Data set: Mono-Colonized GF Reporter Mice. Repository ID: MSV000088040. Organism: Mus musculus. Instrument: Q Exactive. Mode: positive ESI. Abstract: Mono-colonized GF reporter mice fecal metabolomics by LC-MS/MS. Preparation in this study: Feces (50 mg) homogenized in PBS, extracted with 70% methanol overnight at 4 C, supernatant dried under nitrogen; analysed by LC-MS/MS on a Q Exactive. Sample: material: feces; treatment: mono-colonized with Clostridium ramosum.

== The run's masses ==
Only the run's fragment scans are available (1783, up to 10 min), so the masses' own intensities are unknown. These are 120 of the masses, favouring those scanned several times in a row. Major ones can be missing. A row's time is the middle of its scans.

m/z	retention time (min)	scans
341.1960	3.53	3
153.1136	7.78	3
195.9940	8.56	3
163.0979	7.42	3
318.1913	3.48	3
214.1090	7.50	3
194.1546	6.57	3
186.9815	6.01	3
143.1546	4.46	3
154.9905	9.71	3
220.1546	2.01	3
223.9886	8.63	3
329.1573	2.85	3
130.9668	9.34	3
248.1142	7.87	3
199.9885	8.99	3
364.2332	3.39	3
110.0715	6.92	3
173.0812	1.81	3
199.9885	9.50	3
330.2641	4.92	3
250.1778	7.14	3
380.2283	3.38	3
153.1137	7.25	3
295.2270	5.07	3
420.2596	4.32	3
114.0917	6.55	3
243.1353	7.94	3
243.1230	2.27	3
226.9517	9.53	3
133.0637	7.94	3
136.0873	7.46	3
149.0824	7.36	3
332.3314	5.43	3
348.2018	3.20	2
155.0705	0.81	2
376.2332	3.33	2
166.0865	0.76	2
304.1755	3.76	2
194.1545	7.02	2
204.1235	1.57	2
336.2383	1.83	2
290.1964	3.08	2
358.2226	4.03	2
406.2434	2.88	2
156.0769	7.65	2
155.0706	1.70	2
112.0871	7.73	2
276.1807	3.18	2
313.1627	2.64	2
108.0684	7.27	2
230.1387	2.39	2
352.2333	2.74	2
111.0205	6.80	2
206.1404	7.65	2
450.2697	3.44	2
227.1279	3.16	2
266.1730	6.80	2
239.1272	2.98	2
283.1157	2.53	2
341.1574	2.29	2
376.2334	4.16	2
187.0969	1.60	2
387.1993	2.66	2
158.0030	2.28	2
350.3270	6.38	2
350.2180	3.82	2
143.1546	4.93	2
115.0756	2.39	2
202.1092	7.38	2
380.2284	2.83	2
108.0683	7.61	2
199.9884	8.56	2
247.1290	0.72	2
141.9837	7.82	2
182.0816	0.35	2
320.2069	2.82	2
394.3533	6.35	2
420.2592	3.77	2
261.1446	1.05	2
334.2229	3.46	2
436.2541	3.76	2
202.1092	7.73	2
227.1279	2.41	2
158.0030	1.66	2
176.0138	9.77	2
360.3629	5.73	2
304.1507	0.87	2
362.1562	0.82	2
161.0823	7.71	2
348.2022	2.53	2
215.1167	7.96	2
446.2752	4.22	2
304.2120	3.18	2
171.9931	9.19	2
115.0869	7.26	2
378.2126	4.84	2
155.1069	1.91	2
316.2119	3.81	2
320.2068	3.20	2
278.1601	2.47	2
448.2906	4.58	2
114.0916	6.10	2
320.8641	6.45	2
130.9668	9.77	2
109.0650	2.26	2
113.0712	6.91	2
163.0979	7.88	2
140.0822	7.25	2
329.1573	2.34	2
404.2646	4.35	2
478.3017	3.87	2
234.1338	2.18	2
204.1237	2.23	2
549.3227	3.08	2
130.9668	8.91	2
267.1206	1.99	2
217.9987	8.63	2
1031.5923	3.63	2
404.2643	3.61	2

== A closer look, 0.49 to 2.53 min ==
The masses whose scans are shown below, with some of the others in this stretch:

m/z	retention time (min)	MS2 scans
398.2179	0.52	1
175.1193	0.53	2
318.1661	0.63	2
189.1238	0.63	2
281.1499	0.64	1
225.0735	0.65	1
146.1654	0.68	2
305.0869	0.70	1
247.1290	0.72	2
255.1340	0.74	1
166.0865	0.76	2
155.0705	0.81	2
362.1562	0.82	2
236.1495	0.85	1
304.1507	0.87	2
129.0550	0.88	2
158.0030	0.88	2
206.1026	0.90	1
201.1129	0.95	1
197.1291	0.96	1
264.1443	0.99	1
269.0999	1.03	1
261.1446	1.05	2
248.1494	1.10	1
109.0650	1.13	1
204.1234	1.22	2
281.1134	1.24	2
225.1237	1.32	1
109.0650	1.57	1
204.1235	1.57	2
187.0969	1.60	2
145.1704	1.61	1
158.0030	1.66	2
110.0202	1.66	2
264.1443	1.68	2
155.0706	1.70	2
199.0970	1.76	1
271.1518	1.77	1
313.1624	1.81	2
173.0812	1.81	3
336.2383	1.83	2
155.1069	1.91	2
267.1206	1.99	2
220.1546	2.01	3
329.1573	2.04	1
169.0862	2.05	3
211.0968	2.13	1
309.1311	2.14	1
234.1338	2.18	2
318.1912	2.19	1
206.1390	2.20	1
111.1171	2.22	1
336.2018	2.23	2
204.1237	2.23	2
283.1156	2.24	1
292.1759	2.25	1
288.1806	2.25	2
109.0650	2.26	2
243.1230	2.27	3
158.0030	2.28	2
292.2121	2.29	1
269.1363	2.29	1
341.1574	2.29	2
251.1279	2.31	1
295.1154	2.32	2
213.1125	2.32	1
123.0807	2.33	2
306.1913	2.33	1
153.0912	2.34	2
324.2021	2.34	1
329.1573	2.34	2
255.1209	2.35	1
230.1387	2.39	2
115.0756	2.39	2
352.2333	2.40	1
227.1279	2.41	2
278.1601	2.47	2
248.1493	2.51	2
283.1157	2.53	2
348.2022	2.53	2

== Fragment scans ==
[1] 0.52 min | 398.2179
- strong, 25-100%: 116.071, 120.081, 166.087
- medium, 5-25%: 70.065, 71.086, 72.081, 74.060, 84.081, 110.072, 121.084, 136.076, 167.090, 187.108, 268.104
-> Best ion formula, uncertain: C20H32NO7+. Estimated probability 0.68.
Chance of each structure for C20H31NO7 [M+H]+: Echimidine, CC=C(C)C(=O)OC1CCN2CC=C(COC(=O)C(O)(C(C)O)C(C)(C)O)C12 0.35; none of these 0.65
Peak formulas, by exact mass: 166.087 C9H12NO2+; 136.076 C8H10NO+; 120.081 C8H10N+; 116.071 C5H10NO2+; 84.081 C5H10N+; 74.060 C3H8NO+; 72.081 C4H10N+; 71.086 C5H11+; 70.065 C4H8N+

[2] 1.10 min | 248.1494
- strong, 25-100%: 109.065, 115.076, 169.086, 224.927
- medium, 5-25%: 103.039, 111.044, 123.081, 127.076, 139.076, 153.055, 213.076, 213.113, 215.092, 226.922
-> C11H22NO5+; most likely C11H18O5 as [M+NH4]+. No structure assigned. Estimated probability 0.88.
Peak formulas, by exact mass: 213.113 C11H17O4+ (loss of H2O + NH3); 169.086 C9H13O3+; 153.055 C8H9O3+; 139.076 C8H11O2+; 127.076 C7H11O2+ (loss of C4H11NO3); 115.076 C6H11O2+ (loss of C5H11NO3); 111.044 C6H7O2+; 109.065 C7H9O+; 103.039 C4H7O3+ (loss of C7H15NO2)

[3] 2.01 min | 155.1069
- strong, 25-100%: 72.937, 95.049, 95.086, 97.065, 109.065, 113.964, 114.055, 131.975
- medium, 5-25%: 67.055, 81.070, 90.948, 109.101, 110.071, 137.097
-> C9H15O2+; most likely C9H14O2 as [M+H]+. No structure assigned.

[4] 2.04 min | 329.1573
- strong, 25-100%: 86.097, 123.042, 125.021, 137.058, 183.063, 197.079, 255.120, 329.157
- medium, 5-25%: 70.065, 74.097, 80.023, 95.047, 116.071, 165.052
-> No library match. No formula scored well. Fragments with one fitting formula: 116.071 C5H10NO2+, 86.097 C5H12N+, 74.097 C4H12N+, 70.065 C4H8N+. Often a marker: 86.097 (leucine or isoleucine immonium), 70.065 (proline immonium); isomers are possible.

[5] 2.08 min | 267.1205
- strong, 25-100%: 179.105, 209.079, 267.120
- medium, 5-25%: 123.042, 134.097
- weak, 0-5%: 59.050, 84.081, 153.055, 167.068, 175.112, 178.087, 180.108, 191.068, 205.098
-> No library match. No formula scored well. Fragments with one fitting formula: 134.097 C9H12N+, 84.081 C5H10N+, 59.050 C3H7O+.

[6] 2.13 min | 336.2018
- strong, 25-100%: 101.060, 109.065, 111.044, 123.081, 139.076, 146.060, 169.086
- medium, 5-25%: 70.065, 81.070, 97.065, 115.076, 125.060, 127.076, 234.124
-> Composition C15H30NO7+; not identified further. Estimated probability 0.99.
Peak formulas, by exact mass: 169.086 C9H13O3+; 139.076 C8H11O2+; 127.076 C7H11O2+; 125.060 C7H9O2+; 115.076 C6H11O2+; 111.044 C6H7O2+; 109.065 C7H9O+; 101.060 C5H9O2+; 97.065 C6H9O+; 81.070 C6H9+

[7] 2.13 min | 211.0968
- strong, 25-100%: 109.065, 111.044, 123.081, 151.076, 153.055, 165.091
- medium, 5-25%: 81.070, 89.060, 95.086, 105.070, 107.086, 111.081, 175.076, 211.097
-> Composition C11H15O4+; not identified further. Estimated probability 1.00.
Peak formulas, by exact mass: 211.097 precursor; 175.076 C11H11O2+ (loss of 2 H2O); 165.091 C10H13O2+ (loss of CH2O2); 153.055 C8H9O3+ (loss of C3H6O); 151.076 C9H11O2+ (loss of C2H4O2); 111.081 C7H11O+ (loss of C4H4O3); 111.044 C6H7O2+ (loss of C5H8O2); 109.065 C7H9O+ (loss of C4H6O3); 107.086 C8H11+ (loss of C3H4O4); 105.070 C8H9+ (loss of C3H6O4); 95.086 C7H11+ (loss of C4H4O4); 89.060 C4H9O2+ (loss of C7H6O2); 81.070 C6H9+ (loss of C5H6O4)

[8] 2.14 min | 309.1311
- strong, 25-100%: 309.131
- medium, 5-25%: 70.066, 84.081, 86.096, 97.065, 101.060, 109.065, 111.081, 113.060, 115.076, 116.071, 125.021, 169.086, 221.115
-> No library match. No formula scored well. Fragments with one fitting formula: 116.071 C5H10NO2+, 109.065 C7H9O+, 86.096 C5H12N+, 84.081 C5H10N+, 70.066 C4H8N+. Often a marker: 86.096 (leucine or isoleucine immonium), 84.081 (lysine or pipecolate immonium), 70.066 (proline immonium); isomers are possible.

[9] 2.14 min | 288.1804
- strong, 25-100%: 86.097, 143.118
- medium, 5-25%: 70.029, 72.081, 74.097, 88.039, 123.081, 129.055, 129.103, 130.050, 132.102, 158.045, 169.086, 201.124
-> C14H26NO5+; most likely C14H25NO5 as [M+H]+. No structure assigned. Estimated probability 0.83. Class: Carboxylic acids and derivatives.
Peak formulas, by exact mass: 169.086 C9H13O3+ (loss of C5H13NO2); 158.045 C6H8NO4+ (loss of C8H18O); 132.102 C6H14NO2+ (loss of C8H12O3); 130.050 C5H8NO3+ (loss of C9H18O2); 129.055 C6H9O3+ (loss of C8H17NO2); 88.039 C3H6NO2+; 86.097 C5H12N+; 74.097 C4H12N+; 72.081 C4H10N+; 70.029 C3H4NO+

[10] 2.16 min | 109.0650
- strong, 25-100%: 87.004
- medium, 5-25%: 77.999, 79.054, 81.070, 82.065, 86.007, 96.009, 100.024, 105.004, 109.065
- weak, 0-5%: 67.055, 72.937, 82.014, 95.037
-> Composition C7H9O+; not identified further. Another ion of the same compound would help confirm this. Much of the strong signal is not assigned to this ion.

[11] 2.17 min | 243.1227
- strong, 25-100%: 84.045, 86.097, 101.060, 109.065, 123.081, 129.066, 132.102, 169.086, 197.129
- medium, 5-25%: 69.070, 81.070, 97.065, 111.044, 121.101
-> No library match. No formula scored well. Fragments with one fitting formula: 86.097 C5H12N+, 84.045 C4H6NO+, 81.070 C6H9+, 69.070 C5H9+. Often a marker: 86.097 (leucine or isoleucine immonium), 84.045 (glutamate or glutamine fragment); isomers are possible.

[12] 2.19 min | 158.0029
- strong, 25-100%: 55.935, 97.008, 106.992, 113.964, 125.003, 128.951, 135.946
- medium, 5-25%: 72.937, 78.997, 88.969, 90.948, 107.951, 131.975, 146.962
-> Likely iron adduct ion: FeC5H10O2+. A better scan would help confirm this. Estimated probability 0.95.

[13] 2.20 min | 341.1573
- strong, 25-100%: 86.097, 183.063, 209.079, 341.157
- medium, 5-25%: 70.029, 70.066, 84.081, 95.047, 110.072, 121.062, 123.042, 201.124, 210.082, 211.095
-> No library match. No formula scored well. Fragments with one fitting formula: 86.097 C5H12N+, 84.081 C5H10N+, 70.066 C4H8N+, 70.029 C3H4NO+. Often a marker: 86.097 (leucine or isoleucine immonium), 70.066 (proline immonium); isomers are possible.

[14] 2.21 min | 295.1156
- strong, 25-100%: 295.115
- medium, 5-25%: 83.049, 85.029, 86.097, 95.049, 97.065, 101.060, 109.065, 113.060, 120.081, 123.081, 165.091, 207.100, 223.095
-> Formula only (level 4): C11H14N6O4, [M+H]+.
Peak formulas, by exact mass: 295.115 precursor; 223.095 C8H11N6O2+ (loss of C3H4O2); 207.100 C8H11N6O+ (loss of C3H4O3); 120.081 C8H10N+ (loss of C3H5N5O4); 113.060 C6H9O2+ (loss of C5H6N6O2); 109.065 C7H9O+ (loss of C4H6N6O3); 101.060 C5H9O2+ (loss of C6H6N6O2); 97.065 C6H9O+ (loss of C5H6N6O3); 95.049 C6H7O+; 86.097 C5H12N+; 85.029 C4H5O2+; 83.049 C5H7O+

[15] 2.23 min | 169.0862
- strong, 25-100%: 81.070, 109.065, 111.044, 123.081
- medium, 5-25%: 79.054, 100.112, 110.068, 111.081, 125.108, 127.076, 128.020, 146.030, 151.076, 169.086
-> Composition C9H13O3+; not identified further. Estimated probability 1.00.
Peak formulas, by exact mass: 169.086 precursor; 151.076 C9H11O2+ (loss of H2O); 127.076 C7H11O2+ (loss of C2H2O); 111.081 C7H11O+ (loss of C2H2O2); 111.044 C6H7O2+ (loss of C3H6O); 109.065 C7H9O+ (loss of C2H4O2); 81.070 C6H9+ (loss of C3H4O3); 79.054 C6H7+ (loss of C3H6O3)

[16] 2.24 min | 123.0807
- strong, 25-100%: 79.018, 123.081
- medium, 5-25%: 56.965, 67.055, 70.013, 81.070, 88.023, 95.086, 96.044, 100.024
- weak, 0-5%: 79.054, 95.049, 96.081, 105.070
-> Composition C8H11O+; not identified further. Estimated probability 1.00.
Peak formulas, by exact mass: 105.070 C8H9+ (loss of H2O); 95.086 C7H11+ (loss of CO); 95.049 C6H7O+ (loss of C2H4); 81.070 C6H9+ (loss of C2H2O); 79.054 C6H7+ (loss of C2H4O); 79.018 C5H3O+ (loss of C3H8); 67.055 C5H7+ (loss of C3H4O)

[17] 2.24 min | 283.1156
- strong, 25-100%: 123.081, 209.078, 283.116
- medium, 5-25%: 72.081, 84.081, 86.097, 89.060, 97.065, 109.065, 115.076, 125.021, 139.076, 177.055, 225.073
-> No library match. No formula scored well. Fragments with one fitting formula: 89.060 C4H9O2+, 86.097 C5H12N+, 84.081 C5H10N+, 72.081 C4H10N+. Often a marker: 89.060 (polyethylene glycol unit), 86.097 (leucine or isoleucine immonium), 84.081 (lysine or pipecolate immonium); isomers are possible.

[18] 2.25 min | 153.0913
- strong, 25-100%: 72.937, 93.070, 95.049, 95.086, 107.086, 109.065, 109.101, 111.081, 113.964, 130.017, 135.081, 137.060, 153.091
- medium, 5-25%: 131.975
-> C9H13O2+; most likely C9H12O2 as [M+H]+. No structure assigned. Estimated probability 0.78.
Peak formulas, by exact mass: 153.091 precursor; 137.060 C8H9O2+ (loss of CH4); 135.081 C9H11O+ (loss of H2O); 111.081 C7H11O+ (loss of C2H2O); 109.101 C8H13+ (loss of CO2); 109.065 C7H9O+ (loss of C2H4O); 107.086 C8H11+ (loss of CH2O2); 95.086 C7H11+ (loss of C2H2O2); 95.049 C6H7O+ (loss of C3H6O); 93.070 C7H9+ (loss of C2H4O2)

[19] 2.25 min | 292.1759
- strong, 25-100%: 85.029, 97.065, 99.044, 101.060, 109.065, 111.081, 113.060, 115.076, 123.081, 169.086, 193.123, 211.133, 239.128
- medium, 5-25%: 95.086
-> Best ion formula, uncertain: C13H26NO6+. Estimated probability 0.58.
Peak formulas, by exact mass: 239.128 C13H19O4+ (loss of 2 H2O + NH3); 211.133 C12H19O3+; 193.123 C12H17O2+; 115.076 C6H11O2+ (loss of C7H15NO4); 113.060 C6H9O2+ (loss of C7H17NO4); 111.081 C7H11O+ (loss of C6H15NO5); 109.065 C7H9O+; 101.060 C5H9O2+ (loss of C8H17NO4); 99.044 C5H7O2+ (loss of C8H19NO4); 97.065 C6H9O+ (loss of C7H17NO5); 95.086 C7H11+ (loss of C6H15NO6); 85.029 C4H5O2+

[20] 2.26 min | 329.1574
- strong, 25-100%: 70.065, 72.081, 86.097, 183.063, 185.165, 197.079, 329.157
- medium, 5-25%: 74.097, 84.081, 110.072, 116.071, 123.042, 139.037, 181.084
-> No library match. No formula scored well. Fragments with one fitting formula: 116.071 C5H10NO2+, 86.097 C5H12N+, 84.081 C5H10N+, 74.097 C4H12N+, 72.081 C4H10N+, 70.065 C4H8N+. Often a marker: 86.097 (leucine or isoleucine immonium), 70.065 (proline immonium); isomers are possible.

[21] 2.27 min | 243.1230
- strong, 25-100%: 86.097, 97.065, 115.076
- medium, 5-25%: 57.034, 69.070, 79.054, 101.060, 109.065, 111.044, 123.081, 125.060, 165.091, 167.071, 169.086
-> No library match. No formula scored well. Precursor loses C6H10O4 to 97.065. Fragments with one fitting formula: 86.097 C5H12N+, 79.054 C6H7+, 69.070 C5H9+, 57.034 C3H5O+. Often a marker: 86.097 (leucine or isoleucine immonium); isomers are possible.

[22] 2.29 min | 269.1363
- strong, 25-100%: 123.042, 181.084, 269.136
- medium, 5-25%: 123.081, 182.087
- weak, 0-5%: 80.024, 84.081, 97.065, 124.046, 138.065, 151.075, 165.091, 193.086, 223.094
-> Best ion formula, uncertain: C12H22NaO5+. Estimated probability 0.67.
Peak formulas, by exact mass: 269.136 precursor; 181.084 C8H14NaO3+ (loss of C4H8O2); 151.075 C9H11O2+; 123.042 C5H8NaO2+ (loss of C7H14O3)

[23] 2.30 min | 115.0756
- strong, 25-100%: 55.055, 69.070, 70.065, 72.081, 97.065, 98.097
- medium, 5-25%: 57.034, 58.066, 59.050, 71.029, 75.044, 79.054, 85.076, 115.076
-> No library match. No formula scored well. Precursor loses H2O to 97.065, 2 H2O to 79.054, CH2O2 to 69.070, C2H4O2 to 55.055. Fragments with one fitting formula: 85.076 C4H9N2+, 75.044 C3H7O2+, 70.065 C4H8N+, 69.070 C5H9+, 59.050 C3H7O+, 58.066 C3H8N+, 57.034 C3H5O+, 55.055 C4H7+. Often a marker: 70.065 (proline immonium); isomers are possible.

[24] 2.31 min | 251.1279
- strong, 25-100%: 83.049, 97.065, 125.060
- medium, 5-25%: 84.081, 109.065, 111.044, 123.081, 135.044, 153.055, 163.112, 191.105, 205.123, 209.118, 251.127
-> C14H19O4+; most likely C14H18O4 as [M+H]+. No structure assigned. Estimated probability 0.91.
Peak formulas, by exact mass: 251.127 precursor; 209.118 C12H17O3+ (loss of C2H2O); 205.123 C13H17O2+ (loss of CH2O2); 163.112 C11H15O+ (loss of C3H4O3); 153.055 C8H9O3+ (loss of C6H10O); 135.044 C8H7O2+ (loss of C6H12O2); 125.060 C7H9O2+ (loss of C7H10O2); 111.044 C6H7O2+ (loss of C8H12O2); 109.065 C7H9O+ (loss of C7H10O3); 97.065 C6H9O+ (loss of C8H10O3); 83.049 C5H7O+ (loss of C9H12O3)

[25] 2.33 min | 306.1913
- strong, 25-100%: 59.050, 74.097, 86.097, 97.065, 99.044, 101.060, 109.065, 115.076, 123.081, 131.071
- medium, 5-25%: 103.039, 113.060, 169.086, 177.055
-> Best ion formula, uncertain: C14H28NO6+. A better scan would help confirm this. Estimated probability 0.74.
Peak formulas, by exact mass: 131.071 C6H11O3+ (loss of C8H17NO3); 115.076 C6H11O2+ (loss of C8H17NO4); 113.060 C6H9O2+ (loss of C8H19NO4); 109.065 C7H9O+; 103.039 C4H7O3+; 101.060 C5H9O2+; 99.044 C5H7O2+; 97.065 C6H9O+; 86.097 C5H12N+; 74.097 C4H12N+; 59.050 C3H7O+

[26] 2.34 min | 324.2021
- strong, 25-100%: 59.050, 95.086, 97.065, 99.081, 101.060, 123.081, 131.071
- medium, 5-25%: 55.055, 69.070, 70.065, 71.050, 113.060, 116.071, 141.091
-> C14H30NO7+; most likely C14H26O7 as [M+NH4]+. No structure assigned. Estimated probability 0.89.
Peak formulas, by exact mass: 141.091 C8H13O2+; 131.071 C6H11O3+ (loss of C8H19NO4); 113.060 C6H9O2+; 101.060 C5H9O2+; 99.081 C6H11O+; 97.065 C6H9O+; 95.086 C7H11+; 71.050 C4H7O+; 69.070 C5H9+; 59.050 C3H7O+; 55.055 C4H7+

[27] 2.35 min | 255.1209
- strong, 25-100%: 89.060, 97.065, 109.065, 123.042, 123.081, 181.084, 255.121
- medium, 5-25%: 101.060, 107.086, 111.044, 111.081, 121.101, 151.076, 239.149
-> Best ion formula, uncertain: C11H20NaO5+. Estimated probability 0.59.
Peak formulas, by exact mass: 255.121 precursor; 181.084 C8H14NaO3+ (loss of C3H6O2); 151.076 C9H11O2+; 123.042 C5H8NaO2+ (loss of C6H12O3); 111.081 C7H11O+ (loss of C4H9NaO4); 111.044 C6H7O2+; 109.065 C7H9O+; 107.086 C8H11+; 101.060 C5H9O2+ (loss of C6H11NaO3); 97.065 C6H9O+ (loss of C5H11NaO4); 89.060 C4H9O2+ (loss of C7H11NaO3)

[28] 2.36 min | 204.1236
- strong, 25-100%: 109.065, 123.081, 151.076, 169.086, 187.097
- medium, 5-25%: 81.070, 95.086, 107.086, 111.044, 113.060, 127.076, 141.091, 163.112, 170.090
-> Composition C9H18NO4+; not identified further. Estimated probability 1.00.
Peak formulas, by exact mass: 187.097 C9H15O4+ (loss of NH3); 169.086 C9H13O3+ (loss of H2O + NH3); 151.076 C9H11O2+ (loss of 2 H2O + NH3); 141.091 C8H13O2+ (loss of CH5NO2); 127.076 C7H11O2+ (loss of C2H7NO2); 113.060 C6H9O2+ (loss of C3H9NO2); 111.044 C6H7O2+; 109.065 C7H9O+; 107.086 C8H11+; 95.086 C7H11+ (loss of C2H7NO4); 81.070 C6H9+ (loss of C3H9NO4)

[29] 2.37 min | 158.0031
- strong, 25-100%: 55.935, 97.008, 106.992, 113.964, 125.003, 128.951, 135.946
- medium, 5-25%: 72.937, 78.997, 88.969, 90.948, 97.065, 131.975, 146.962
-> Likely iron adduct ion: FeC5H10O2+. A better scan would help confirm this. Estimated probability 0.95.

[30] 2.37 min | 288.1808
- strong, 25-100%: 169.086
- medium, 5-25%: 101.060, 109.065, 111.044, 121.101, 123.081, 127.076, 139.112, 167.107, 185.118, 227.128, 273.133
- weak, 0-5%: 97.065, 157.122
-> C14H26NO5+; most likely C14H22O5 as [M+NH4]+. No structure assigned. Estimated probability 0.76.
Peak formulas, by exact mass: 227.128 C12H19O4+ (loss of C2H7NO); 185.118 C10H17O3+ (loss of C4H9NO2); 169.086 C9H13O3+ (loss of C5H13NO2); 167.107 C10H15O2+ (loss of C4H11NO3); 139.112 C9H15O+ (loss of C5H11NO4); 127.076 C7H11O2+ (loss of C7H15NO3); 111.044 C6H7O2+ (loss of C8H19NO3); 109.065 C7H9O+ (loss of C7H17NO4); 101.060 C5H9O2+ (loss of C9H17NO3); 97.065 C6H9O+ (loss of C8H17NO4)

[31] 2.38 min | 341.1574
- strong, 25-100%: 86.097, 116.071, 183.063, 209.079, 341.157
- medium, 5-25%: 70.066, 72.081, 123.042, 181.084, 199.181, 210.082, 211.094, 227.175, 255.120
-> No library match. No formula scored well. Fragments with one fitting formula: 116.071 C5H10NO2+, 86.097 C5H12N+, 72.081 C4H10N+, 70.066 C4H8N+. Often a marker: 86.097 (leucine or isoleucine immonium); isomers are possible.

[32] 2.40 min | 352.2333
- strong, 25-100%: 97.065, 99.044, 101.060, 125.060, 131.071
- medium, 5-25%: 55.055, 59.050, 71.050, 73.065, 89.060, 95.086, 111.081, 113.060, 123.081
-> C16H34NO7+; most likely C16H30O7 as [M+NH4]+. No structure assigned. Estimated probability 0.97.
Peak formulas, by exact mass: 131.071 C6H11O3+; 125.060 C7H9O2+; 113.060 C6H9O2+; 111.081 C7H11O+; 101.060 C5H9O2+; 99.044 C5H7O2+; 97.065 C6H9O+; 95.086 C7H11+; 89.060 C4H9O2+; 73.065 C4H9O+; 71.050 C4H7O+; 59.050 C3H7O+; 55.055 C4H7+

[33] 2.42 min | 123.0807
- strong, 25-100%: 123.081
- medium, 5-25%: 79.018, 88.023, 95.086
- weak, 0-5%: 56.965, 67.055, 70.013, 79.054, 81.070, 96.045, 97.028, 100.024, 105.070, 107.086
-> C8H11O+; most likely C8H10O as [M+H]+. No structure assigned. Estimated probability 0.96.
Peak formulas, by exact mass: 105.070 C8H9+ (loss of H2O); 95.086 C7H11+ (loss of CO); 81.070 C6H9+ (loss of C2H2O); 79.054 C6H7+ (loss of C2H4O); 79.018 C5H3O+ (loss of C3H8); 67.055 C5H7+ (loss of C3H4O)

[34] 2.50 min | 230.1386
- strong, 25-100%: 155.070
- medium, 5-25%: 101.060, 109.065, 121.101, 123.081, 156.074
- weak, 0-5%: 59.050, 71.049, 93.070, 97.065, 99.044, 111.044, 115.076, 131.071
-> Composition C11H20NO4+; not identified further. Estimated probability 1.00.
Peak formulas, by exact mass: 155.070 C8H11O3+ (loss of C3H9NO); 109.065 C7H9O+ (loss of C4H11NO3); 101.060 C5H9O2+ (loss of C6H11NO2); 59.050 C3H7O+ (loss of C8H13NO3)

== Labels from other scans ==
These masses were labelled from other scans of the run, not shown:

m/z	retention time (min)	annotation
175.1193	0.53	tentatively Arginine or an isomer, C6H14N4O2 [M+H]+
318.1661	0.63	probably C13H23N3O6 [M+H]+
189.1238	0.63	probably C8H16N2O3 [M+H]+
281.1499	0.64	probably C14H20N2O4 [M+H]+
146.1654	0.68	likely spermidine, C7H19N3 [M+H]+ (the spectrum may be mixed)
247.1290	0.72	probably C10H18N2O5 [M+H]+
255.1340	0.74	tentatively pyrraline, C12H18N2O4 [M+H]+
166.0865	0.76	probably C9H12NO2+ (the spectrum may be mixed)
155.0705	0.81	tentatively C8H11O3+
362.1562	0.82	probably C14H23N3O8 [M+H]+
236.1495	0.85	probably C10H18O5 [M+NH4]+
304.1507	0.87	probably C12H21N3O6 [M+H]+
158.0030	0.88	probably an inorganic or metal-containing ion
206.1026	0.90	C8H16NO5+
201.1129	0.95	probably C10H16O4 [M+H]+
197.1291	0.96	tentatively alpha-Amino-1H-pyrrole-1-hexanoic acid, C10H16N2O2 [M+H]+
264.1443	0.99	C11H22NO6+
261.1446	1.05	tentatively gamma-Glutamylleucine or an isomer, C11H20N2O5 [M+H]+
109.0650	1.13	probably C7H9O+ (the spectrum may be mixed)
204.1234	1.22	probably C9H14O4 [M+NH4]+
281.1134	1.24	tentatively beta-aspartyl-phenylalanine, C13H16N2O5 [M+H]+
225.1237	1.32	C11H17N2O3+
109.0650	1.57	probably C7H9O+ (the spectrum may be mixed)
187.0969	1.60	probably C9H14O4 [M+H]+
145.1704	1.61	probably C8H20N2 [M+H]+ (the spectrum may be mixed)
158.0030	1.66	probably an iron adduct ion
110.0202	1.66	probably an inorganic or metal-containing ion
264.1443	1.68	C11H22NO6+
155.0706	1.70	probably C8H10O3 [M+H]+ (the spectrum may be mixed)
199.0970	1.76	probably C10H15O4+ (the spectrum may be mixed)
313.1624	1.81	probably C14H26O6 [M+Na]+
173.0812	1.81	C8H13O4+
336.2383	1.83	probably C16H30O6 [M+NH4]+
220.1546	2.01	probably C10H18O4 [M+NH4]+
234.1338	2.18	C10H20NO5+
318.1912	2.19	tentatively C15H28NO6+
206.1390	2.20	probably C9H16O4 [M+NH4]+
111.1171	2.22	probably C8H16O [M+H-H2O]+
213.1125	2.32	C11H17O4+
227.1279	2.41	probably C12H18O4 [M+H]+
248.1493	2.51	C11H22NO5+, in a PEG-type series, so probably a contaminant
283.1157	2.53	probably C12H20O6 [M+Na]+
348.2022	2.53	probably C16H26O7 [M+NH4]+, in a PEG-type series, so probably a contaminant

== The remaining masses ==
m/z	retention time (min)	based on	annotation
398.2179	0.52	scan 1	tentatively C20H32NO7+
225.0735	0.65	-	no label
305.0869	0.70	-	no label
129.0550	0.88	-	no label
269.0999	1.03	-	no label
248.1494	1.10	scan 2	probably C11H18O5 [M+NH4]+
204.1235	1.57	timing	probably [M+NH4]+ of the molecule that gives 187.0969 (C9H14O4)
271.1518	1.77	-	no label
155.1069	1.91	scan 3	probably C9H14O2 [M+H]+
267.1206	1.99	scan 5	no label
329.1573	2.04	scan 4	no label
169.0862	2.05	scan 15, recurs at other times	C9H13O3+ (perhaps background, or a peak's tail)
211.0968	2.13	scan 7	C11H15O4+
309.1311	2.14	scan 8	no label
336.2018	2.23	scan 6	C15H30NO7+, in a PEG-type series, so probably a contaminant
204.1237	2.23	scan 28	C9H18NO4+, in a PEG-type series, so probably a contaminant
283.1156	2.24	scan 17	no label
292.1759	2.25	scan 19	tentatively C13H26NO6+, in a PEG-type series, so probably a contaminant
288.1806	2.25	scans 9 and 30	probably C14H25NO5 [M+H]+, in a PEG-type series, so probably a contaminant
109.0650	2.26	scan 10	probably C7H9O+ (the spectrum may be mixed)
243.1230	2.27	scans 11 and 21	no label
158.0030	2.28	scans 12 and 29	probably an iron adduct ion
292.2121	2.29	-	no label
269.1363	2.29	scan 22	tentatively C12H22NaO5+
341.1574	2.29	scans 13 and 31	no label
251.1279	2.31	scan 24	probably C14H18O4 [M+H]+
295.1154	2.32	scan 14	probably C11H14N6O4 [M+H]+
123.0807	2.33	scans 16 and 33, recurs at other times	probably C8H10O [M+H]+ (perhaps background, or a peak's tail)
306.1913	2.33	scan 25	tentatively C14H28NO6+
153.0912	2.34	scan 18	probably C9H12O2 [M+H]+
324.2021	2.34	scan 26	probably C14H26O7 [M+NH4]+
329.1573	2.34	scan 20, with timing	probably [M+Na]+ of the molecule that gives 324.2021 (C14H26O7)
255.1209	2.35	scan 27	tentatively C11H20NaO5+
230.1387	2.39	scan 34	C11H20NO4+
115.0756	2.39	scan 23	no label
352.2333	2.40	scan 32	probably C16H30O7 [M+NH4]+
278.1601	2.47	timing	probably [M+NH4]+ of the molecule that gives 283.1157 (C12H20O6)

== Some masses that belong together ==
- At 1.60 min, 2 masses probably come from one molecule, C9H14O4: 187.0969 [M+H]+ and 204.1235 [M+NH4]+.
- At 2.34 min, 2 masses probably come from one molecule, C14H26O7: 324.2021 [M+NH4]+ and 329.1573 [M+Na]+.
- At 2.53 min, 2 masses probably come from one molecule, C12H20O6: 283.1157 [M+Na]+ and 278.1601 [M+NH4]+.